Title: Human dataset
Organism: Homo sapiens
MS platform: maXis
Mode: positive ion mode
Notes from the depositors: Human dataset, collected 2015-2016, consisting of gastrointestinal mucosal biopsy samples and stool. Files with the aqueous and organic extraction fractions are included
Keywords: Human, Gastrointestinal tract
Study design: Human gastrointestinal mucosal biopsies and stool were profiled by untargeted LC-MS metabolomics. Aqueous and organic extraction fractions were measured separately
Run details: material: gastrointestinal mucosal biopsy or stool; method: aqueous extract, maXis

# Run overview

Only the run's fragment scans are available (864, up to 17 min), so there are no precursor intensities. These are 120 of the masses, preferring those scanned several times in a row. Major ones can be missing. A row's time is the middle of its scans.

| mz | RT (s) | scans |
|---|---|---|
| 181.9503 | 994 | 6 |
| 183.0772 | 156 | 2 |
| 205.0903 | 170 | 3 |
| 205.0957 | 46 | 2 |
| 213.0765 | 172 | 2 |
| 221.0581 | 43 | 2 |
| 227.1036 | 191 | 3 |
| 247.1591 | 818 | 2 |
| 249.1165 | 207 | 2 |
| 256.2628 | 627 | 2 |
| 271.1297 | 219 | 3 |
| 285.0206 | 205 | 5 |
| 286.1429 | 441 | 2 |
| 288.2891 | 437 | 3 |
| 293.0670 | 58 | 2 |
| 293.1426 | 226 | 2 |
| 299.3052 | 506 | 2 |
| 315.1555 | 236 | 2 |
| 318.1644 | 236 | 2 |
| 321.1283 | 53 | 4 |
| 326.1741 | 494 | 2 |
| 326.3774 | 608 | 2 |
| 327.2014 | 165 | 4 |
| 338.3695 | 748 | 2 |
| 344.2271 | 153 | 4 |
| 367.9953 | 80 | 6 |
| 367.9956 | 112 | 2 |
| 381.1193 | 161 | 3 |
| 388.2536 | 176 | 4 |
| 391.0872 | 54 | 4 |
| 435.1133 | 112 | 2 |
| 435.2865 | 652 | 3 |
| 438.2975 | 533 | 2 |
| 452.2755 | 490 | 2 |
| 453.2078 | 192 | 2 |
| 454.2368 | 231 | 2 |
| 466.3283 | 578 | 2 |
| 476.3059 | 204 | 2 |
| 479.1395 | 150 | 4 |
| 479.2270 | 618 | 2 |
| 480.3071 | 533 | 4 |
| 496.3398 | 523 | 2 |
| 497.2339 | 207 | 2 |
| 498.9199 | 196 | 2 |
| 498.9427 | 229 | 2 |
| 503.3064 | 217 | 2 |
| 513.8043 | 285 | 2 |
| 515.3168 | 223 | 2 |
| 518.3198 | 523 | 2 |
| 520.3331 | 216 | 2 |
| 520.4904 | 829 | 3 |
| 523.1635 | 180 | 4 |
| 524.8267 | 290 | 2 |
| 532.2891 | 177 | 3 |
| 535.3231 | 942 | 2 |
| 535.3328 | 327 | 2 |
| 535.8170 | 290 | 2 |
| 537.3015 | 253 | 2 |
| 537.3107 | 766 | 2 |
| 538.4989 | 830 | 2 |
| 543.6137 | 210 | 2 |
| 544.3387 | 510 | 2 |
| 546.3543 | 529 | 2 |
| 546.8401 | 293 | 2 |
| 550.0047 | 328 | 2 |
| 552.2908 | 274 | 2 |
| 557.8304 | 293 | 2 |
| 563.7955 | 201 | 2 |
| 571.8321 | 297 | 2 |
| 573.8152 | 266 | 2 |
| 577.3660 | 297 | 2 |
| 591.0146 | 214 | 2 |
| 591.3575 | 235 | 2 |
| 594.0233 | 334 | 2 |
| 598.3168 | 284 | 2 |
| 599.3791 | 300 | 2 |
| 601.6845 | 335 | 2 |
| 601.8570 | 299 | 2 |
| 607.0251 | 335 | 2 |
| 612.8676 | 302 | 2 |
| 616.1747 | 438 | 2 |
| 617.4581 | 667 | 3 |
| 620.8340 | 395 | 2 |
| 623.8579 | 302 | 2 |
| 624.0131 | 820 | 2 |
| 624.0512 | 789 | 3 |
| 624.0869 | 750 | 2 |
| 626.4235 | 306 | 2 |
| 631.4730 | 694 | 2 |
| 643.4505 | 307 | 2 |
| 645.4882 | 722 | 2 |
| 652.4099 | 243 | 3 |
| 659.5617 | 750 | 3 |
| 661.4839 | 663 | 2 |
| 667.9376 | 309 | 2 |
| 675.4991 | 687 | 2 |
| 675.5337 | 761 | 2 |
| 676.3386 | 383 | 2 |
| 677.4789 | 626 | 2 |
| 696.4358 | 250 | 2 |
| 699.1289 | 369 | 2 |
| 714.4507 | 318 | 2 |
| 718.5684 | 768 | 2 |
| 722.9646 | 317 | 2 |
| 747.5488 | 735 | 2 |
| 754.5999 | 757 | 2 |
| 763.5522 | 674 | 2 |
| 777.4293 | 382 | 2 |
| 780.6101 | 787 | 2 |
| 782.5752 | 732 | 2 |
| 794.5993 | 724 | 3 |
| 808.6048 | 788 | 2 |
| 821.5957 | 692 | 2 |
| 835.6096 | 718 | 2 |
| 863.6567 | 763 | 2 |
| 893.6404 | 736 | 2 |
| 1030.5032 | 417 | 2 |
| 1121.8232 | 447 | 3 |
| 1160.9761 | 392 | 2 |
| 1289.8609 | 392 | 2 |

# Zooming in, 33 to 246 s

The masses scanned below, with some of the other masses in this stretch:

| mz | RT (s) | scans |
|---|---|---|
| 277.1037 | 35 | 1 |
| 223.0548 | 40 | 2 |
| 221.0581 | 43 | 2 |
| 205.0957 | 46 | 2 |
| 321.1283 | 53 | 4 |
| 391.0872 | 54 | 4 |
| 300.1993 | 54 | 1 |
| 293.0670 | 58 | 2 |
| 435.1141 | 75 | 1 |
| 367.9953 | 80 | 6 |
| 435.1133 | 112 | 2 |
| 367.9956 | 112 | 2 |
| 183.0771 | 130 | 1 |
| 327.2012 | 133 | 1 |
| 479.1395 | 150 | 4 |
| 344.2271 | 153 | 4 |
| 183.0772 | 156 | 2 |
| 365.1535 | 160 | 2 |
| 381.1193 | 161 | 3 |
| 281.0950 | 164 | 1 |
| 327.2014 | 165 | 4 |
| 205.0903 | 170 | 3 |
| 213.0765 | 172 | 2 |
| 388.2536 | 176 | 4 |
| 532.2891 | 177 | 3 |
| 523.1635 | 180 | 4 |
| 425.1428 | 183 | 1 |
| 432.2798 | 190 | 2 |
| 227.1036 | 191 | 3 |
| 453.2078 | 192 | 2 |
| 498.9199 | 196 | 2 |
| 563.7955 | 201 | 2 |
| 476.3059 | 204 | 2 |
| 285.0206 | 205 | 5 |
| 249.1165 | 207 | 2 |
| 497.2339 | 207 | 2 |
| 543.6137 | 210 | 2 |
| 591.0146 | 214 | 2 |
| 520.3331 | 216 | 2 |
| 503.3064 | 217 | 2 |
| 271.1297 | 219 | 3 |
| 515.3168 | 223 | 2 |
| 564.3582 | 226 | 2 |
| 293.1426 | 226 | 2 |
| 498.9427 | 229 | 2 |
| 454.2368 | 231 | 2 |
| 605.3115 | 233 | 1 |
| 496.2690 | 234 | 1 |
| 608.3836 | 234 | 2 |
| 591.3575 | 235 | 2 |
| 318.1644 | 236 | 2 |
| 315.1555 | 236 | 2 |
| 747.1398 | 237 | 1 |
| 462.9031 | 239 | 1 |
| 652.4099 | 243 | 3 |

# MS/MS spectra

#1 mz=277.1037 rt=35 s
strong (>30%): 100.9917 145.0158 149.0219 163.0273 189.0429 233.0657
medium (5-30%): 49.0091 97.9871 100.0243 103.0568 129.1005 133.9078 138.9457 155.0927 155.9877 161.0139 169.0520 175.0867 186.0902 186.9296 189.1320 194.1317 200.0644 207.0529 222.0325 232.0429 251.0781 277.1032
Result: No formula scored well. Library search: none.

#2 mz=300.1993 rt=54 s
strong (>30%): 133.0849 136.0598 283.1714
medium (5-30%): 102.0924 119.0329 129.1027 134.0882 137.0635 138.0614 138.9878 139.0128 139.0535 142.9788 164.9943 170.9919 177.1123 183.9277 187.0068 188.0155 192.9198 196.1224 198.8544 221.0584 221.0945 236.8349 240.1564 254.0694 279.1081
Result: Precursor loses NH3 to 283.1714. Low-mass fragments fit 129.1027 C6H13N2O+. No formula scored well. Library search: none.

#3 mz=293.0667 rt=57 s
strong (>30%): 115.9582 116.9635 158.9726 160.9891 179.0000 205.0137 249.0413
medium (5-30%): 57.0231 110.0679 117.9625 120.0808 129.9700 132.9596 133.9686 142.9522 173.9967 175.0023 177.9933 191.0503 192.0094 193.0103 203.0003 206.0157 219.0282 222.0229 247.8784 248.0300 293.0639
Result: Low-mass fragments fit 120.0808 C8H10N+. Often a marker: 120.0808 (phenylalanine immonium); isomers are possible. No formula scored well. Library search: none.

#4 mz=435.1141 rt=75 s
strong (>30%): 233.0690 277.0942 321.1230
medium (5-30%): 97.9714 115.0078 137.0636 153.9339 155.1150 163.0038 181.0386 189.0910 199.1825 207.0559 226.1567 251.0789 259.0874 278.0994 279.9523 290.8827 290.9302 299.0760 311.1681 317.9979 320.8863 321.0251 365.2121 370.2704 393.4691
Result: Formula candidates: C19H23N4O4S2+, score 0.09. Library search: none.

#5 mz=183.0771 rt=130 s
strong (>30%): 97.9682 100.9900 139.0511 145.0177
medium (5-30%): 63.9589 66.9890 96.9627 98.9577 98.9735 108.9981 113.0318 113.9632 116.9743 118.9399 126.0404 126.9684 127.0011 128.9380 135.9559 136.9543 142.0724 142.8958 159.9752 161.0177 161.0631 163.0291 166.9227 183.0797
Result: Ion formula probably C6H16O4P+. This spectrum alone may not be enough to confirm it. Some main peaks are unassigned, so the spectrum may be mixed.

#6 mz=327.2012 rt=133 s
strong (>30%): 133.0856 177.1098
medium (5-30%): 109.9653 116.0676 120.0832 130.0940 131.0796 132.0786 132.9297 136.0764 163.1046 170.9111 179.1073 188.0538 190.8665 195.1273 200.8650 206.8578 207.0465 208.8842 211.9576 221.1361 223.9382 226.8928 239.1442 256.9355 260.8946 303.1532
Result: [M+H]+ of C14H30O8; best candidate, uncertain: heptaethylene glycol, OCCOCCOCCOCCOCCOCCOCCO. Some main peaks are unassigned, so the spectrum may be mixed.

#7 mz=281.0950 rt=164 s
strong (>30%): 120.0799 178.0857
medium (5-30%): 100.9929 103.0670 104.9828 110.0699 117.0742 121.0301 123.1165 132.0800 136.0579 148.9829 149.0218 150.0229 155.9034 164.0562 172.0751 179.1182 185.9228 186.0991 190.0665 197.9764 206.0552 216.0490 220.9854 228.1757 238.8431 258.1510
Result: Ion formula probably C11H18N2NaO3S+. Another ion of the same compound would help confirm this. (p = 0.55).
Peak assignments:
179.1182 = C10H15N2O+
178.0857 = C10H12NO2+
132.0800 = C9H10N+
123.1165 = C9H15+
121.0301 = C4H9O2S+
120.0799 = C8H10N+
117.0742 = C6H13S+

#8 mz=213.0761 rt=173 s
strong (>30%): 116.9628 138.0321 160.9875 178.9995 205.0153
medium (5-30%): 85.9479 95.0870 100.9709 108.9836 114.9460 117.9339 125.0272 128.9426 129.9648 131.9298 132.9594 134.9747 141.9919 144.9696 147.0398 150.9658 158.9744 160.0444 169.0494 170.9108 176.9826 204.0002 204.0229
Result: Likely calcium adduct ion: CaC7H18O3Na+. This scan alone may not settle the call. (p = 0.76)

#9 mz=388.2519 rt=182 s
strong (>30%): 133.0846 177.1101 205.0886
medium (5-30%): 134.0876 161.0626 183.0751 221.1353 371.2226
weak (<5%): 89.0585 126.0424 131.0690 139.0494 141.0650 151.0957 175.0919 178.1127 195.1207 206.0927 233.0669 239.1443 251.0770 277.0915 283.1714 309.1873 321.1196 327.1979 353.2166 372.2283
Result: Octaethylene glycol, OCCOCCOCCOCCOCCOCCOCCOCCO or a close isomer (C16H34O9, [M+NH4]+). (p = 0.91). Likely class: Organooxygen compounds.
Possible structures for C16H34O9 [M+NH4]+ (probability):
34% Octaethylene glycol, OCCOCCOCCOCCOCCOCCOCCOCCO
66% not listed
Peak assignments:
177.1101 = C8H17O4+
133.0846 = C6H13O3+

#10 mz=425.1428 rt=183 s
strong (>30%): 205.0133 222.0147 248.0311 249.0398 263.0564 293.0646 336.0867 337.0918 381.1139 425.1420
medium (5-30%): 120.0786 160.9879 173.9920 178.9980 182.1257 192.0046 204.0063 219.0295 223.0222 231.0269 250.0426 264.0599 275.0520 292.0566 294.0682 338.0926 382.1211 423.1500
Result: Likely iron adduct ion: FeC17H32NO6Na+. (p = 0.68)

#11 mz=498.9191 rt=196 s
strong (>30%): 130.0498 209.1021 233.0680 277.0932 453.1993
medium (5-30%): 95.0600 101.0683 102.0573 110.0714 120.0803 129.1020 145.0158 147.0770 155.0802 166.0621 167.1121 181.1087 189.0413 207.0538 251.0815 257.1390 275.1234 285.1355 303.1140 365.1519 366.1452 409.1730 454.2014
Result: Low-mass fragments fit 130.0498 C5H8NO3+, 120.0803 C8H10N+, 95.0600 C5H7N2+. Often a marker: 120.0803 (phenylalanine immonium); isomers are possible. No formula scored well. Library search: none.

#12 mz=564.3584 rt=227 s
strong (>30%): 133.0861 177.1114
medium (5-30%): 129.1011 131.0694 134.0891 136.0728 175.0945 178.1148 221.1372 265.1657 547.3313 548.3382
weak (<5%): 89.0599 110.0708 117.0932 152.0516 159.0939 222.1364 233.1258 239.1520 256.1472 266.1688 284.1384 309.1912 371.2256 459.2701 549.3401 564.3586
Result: [M+NH4]+ of C24H50O13, probably dodecaethylene glycol, OCCOCCOCCOCCOCCOCCOCCOCCOCCOCCOCCOCCO. (p = 0.79). Likely class: Organooxygen compounds.
Possible structures for C24H50O13 [M+NH4]+ (probability):
79% dodecaethylene glycol, OCCOCCOCCOCCOCCOCCOCCOCCOCCOCCOCCOCCO
21% not listed
Peak assignments:
564.3586 = C24H54NO13+ (precursor)
547.3313 = C24H51O13+
371.2256 = C16H35O9+
265.1657 = C12H25O6+
221.1372 = C10H21O5+
177.1114 = C8H17O4+
175.0945 = C8H15O4+
133.0861 = C6H13O3+
131.0694 = C6H11O3+

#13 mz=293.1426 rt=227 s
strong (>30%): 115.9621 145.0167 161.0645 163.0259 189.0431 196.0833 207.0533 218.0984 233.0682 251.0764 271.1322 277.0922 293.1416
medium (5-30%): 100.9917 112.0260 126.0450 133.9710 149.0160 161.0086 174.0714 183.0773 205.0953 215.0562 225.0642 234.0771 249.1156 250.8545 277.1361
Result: Likely calcium adduct ion: CaC15H25O3+. (p = 0.55)

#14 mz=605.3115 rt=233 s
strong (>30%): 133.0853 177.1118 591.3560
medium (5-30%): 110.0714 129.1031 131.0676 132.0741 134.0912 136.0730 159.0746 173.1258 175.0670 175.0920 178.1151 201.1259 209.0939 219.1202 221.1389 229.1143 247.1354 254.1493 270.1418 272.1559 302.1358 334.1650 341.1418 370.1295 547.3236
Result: Low-mass fragments fit 129.1031 C6H13N2O+. No formula scored well. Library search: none.

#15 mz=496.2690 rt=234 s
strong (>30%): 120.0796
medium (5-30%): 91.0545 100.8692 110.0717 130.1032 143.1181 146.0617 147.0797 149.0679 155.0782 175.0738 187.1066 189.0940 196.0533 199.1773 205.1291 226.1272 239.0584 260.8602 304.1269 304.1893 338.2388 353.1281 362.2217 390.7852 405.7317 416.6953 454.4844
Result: Ion formula probably C29H38NO6+. This spectrum alone may not be enough to confirm it.

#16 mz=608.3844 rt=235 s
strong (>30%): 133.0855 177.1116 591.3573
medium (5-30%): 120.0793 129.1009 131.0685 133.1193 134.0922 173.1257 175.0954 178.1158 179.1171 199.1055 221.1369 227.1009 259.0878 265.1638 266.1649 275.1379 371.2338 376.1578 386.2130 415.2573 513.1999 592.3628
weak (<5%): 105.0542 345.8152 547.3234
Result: [M+NH4]+ of C26H54O14; best candidate, uncertain: HO-PEG13-OH, OCCOCCOCCOCCOCCOCCOCCOCCOCCOCCOCCOCCOCCO. (p = 0.70). Likely class: Organooxygen compounds.
Possible structures for C26H54O14 [M+NH4]+ (probability):
70% HO-PEG13-OH, OCCOCCOCCOCCOCCOCCOCCOCCOCCOCCOCCOCCOCCO
30% not listed
Peak assignments:
591.3573 = C26H55O14+
265.1638 = C12H25O6+
221.1369 = C10H21O5+
177.1116 = C8H17O4+
175.0954 = C8H15O4+
133.0855 = C6H13O3+
131.0685 = C6H11O3+
105.0542 = C4H9O3+

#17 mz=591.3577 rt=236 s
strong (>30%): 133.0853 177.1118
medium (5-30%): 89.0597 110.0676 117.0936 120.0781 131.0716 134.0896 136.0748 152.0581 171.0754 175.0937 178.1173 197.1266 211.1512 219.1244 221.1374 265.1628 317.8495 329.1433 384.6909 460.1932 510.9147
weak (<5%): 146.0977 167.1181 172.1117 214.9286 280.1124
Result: Elutes with scan 16, and together they fit one molecule, C26H54O14, as [M+NH4]+ there and [M+H]+ here. [M+H]+ of C26H54O14, probably HO-PEG13-OH, OCCOCCOCCOCCOCCOCCOCCOCCOCCOCCOCCOCCOCCO. This scan alone may not settle the call. (p = 0.79).
Possible structures for C26H54O14 [M+H]+ (probability):
79% HO-PEG13-OH, OCCOCCOCCOCCOCCOCCOCCOCCOCCOCCOCCOCCOCCO
21% not listed
Peak assignments:
329.1433 = C12H25O10+
265.1628 = C12H25O6+
221.1374 = C10H21O5+
177.1118 = C8H17O4+
133.0853 = C6H13O3+
89.0597 = C4H9O2+

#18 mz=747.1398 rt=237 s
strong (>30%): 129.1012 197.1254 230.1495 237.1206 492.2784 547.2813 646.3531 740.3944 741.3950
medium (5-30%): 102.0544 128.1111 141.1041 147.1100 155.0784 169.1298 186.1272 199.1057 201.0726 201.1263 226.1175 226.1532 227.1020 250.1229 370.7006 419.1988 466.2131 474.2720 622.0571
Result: Low-mass fragments fit 102.0544 C4H8NO2+. No formula scored well. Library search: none.

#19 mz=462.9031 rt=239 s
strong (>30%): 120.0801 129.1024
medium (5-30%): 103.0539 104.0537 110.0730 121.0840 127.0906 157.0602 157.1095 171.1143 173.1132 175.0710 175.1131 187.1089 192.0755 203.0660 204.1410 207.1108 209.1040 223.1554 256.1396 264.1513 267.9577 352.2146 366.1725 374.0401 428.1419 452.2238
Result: Low-mass fragments fit 120.0801 C8H10N+, 103.0539 C8H7+. Often a marker: 120.0801 (phenylalanine immonium); isomers are possible. No formula scored well. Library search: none.

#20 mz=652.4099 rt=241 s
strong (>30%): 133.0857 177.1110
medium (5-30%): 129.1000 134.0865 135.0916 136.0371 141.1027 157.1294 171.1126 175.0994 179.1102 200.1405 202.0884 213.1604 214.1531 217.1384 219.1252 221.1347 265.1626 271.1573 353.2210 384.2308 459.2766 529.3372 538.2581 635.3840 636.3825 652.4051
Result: The ion is C28H62NO15+. (p = 0.92). Likely class: Organooxygen compounds.
Peak assignments:
652.4051 = C28H62NO15+ (precursor)
636.3825 = C27H58NO15+
635.3840 = C28H59O15+
459.2766 = C20H43O11+
265.1626 = C12H25O6+
177.1110 = C8H17O4+
133.0857 = C6H13O3+

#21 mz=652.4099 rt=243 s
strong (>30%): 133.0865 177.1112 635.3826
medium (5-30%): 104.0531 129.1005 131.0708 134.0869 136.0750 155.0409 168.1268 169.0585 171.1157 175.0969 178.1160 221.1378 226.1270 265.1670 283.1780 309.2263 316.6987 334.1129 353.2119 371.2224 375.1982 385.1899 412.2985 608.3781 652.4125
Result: [M+NH4]+ of C28H58O15; best candidate, uncertain: HO-PEG14-OH, OCCOCCOCCOCCOCCOCCOCCOCCOCCOCCOCCOCCOCCOCCO. (p = 0.55). Likely class: Organooxygen compounds.
Possible structures for C28H58O15 [M+NH4]+ (probability):
55% HO-PEG14-OH, OCCOCCOCCOCCOCCOCCOCCOCCOCCOCCOCCOCCOCCOCCO
3% CCOC(O)COCCOCCOCCOCCOCCOCCOCCOCCOCCOCCOCCOCCO
42% not listed
Peak assignments:
652.4125 = C28H62NO15+ (precursor)
635.3826 = C28H59O15+
353.2119 = C23H29O3+
334.1129 = C13H20NO9+
309.2263 = C15H33O6+
226.1270 = C8H20NO6+
221.1378 = C10H21O5+
177.1112 = C8H17O4+
175.0969 = C8H15O4+
171.1157 = C13H15+
133.0865 = C6H13O3+
131.0708 = C6H11O3+

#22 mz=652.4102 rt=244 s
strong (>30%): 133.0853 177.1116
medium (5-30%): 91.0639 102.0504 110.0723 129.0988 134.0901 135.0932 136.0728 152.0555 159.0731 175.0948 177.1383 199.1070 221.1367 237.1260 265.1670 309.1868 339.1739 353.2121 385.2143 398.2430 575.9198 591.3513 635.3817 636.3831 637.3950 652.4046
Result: [M+NH4]+ of C28H58O15; best candidate, uncertain: HO-PEG14-OH, OCCOCCOCCOCCOCCOCCOCCOCCOCCOCCOCCOCCOCCOCCO. (p = 0.55). Likely class: Organooxygen compounds.
Possible structures for C28H58O15 [M+NH4]+ (probability):
55% HO-PEG14-OH, OCCOCCOCCOCCOCCOCCOCCOCCOCCOCCOCCOCCOCCOCCO
45% not listed
Peak assignments:
652.4046 = C28H62NO15+ (precursor)
635.3817 = C28H59O15+
353.2121 = C23H29O3+
339.1739 = C25H23O+
237.1260 = C17H17O+
221.1367 = C10H21O5+
177.1116 = C8H17O4+
175.0948 = C8H15O4+
152.0555 = C4H10NO5+
133.0853 = C6H13O3+

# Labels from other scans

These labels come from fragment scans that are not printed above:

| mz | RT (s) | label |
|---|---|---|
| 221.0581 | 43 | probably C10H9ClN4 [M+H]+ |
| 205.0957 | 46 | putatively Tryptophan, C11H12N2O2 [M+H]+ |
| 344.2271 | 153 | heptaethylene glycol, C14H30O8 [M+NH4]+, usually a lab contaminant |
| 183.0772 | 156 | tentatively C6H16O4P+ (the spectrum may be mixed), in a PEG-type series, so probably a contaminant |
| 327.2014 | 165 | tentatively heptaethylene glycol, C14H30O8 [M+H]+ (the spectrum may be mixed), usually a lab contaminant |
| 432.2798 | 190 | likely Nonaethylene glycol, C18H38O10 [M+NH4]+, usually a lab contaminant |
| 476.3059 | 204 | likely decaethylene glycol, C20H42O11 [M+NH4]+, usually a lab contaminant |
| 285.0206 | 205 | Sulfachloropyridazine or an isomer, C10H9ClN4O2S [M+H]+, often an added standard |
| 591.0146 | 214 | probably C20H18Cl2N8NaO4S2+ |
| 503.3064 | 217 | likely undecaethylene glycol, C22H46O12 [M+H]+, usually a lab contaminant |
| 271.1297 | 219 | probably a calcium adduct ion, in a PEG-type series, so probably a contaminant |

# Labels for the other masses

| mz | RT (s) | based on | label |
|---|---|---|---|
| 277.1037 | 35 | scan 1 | unknown |
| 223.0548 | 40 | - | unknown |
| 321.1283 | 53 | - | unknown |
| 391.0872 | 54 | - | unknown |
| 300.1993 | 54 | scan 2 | unknown |
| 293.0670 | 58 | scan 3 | unknown |
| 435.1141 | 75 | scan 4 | unknown |
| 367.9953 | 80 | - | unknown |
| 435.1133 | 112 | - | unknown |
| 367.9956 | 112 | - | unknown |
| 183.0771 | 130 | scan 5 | tentatively C6H16O4P+ (the spectrum may be mixed) |
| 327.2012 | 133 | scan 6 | tentatively heptaethylene glycol, C14H30O8 [M+H]+ (the spectrum may be mixed), usually a lab contaminant |
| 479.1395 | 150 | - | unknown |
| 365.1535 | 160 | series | likely a PEG-type polymer or detergent, in a series 44.026 Da apart in neutral mass |
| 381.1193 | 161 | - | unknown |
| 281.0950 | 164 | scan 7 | tentatively C11H18N2NaO3S+ |
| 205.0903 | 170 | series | likely a PEG-type polymer or detergent, in a series 44.026 Da apart in neutral mass |
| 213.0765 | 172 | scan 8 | probably a calcium adduct ion |
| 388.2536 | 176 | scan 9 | Octaethylene glycol or an isomer, C16H34O9 [M+NH4]+, usually a lab contaminant |
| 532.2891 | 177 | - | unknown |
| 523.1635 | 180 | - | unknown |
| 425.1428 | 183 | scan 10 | probably an iron adduct ion |
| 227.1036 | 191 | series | likely a PEG-type polymer or detergent, in a series 44.026 Da apart in neutral mass |
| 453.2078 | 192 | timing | probably [M+K]+ of the molecule that gives 432.2798 (likely Nonaethylene glycol), usually a lab contaminant |
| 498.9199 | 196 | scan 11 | unknown |
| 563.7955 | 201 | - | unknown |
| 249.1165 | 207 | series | likely a PEG-type polymer or detergent, in a series 44.026 Da apart in neutral mass |
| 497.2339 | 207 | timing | probably [M+K]+ of the molecule that gives 476.3059 (likely decaethylene glycol), usually a lab contaminant |
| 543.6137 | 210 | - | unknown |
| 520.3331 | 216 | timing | probably [M+NH4]+ of the molecule that gives 503.3064 (likely undecaethylene glycol), usually a lab contaminant |
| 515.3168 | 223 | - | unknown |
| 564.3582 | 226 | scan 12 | likely dodecaethylene glycol, C24H50O13 [M+NH4]+, usually a lab contaminant |
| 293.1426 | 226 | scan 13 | probably a calcium adduct ion, in a PEG-type series, so probably a contaminant |
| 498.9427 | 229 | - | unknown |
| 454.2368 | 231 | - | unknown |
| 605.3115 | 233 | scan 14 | unknown |
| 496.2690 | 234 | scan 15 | tentatively C29H38NO6+ |
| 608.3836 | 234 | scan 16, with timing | probably [M+NH4]+ of the molecule that gives 591.3575 (likely HO-PEG13-OH), usually a lab contaminant |
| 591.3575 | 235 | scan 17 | likely HO-PEG13-OH, C26H54O14 [M+H]+, usually a lab contaminant |
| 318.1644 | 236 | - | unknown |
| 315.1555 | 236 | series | likely a PEG-type polymer or detergent, in a series 44.026 Da apart in neutral mass |
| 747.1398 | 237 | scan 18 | unknown |
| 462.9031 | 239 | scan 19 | unknown |
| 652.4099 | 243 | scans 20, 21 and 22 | tentatively HO-PEG14-OH, C28H58O15 [M+NH4]+, usually a lab contaminant |

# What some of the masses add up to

- At 190 s, 2 masses probably come from one molecule, likely Nonaethylene glycol (C18H38O10), usually a lab contaminant: 432.2798 [M+NH4]+ and 453.2078 [M+K]+.
- At 204 s, 2 masses probably come from one molecule, likely decaethylene glycol (C20H42O11), usually a lab contaminant: 476.3059 [M+NH4]+ and 497.2339 [M+K]+.
- At 217 s, 2 masses probably come from one molecule, likely undecaethylene glycol (C22H46O12), usually a lab contaminant: 503.3064 [M+H]+ and 520.3331 [M+NH4]+.
- At 235 s, 2 masses probably come from one molecule, likely HO-PEG13-OH (C26H54O14), usually a lab contaminant: 591.3575 [M+H]+ and 608.3836 [M+NH4]+.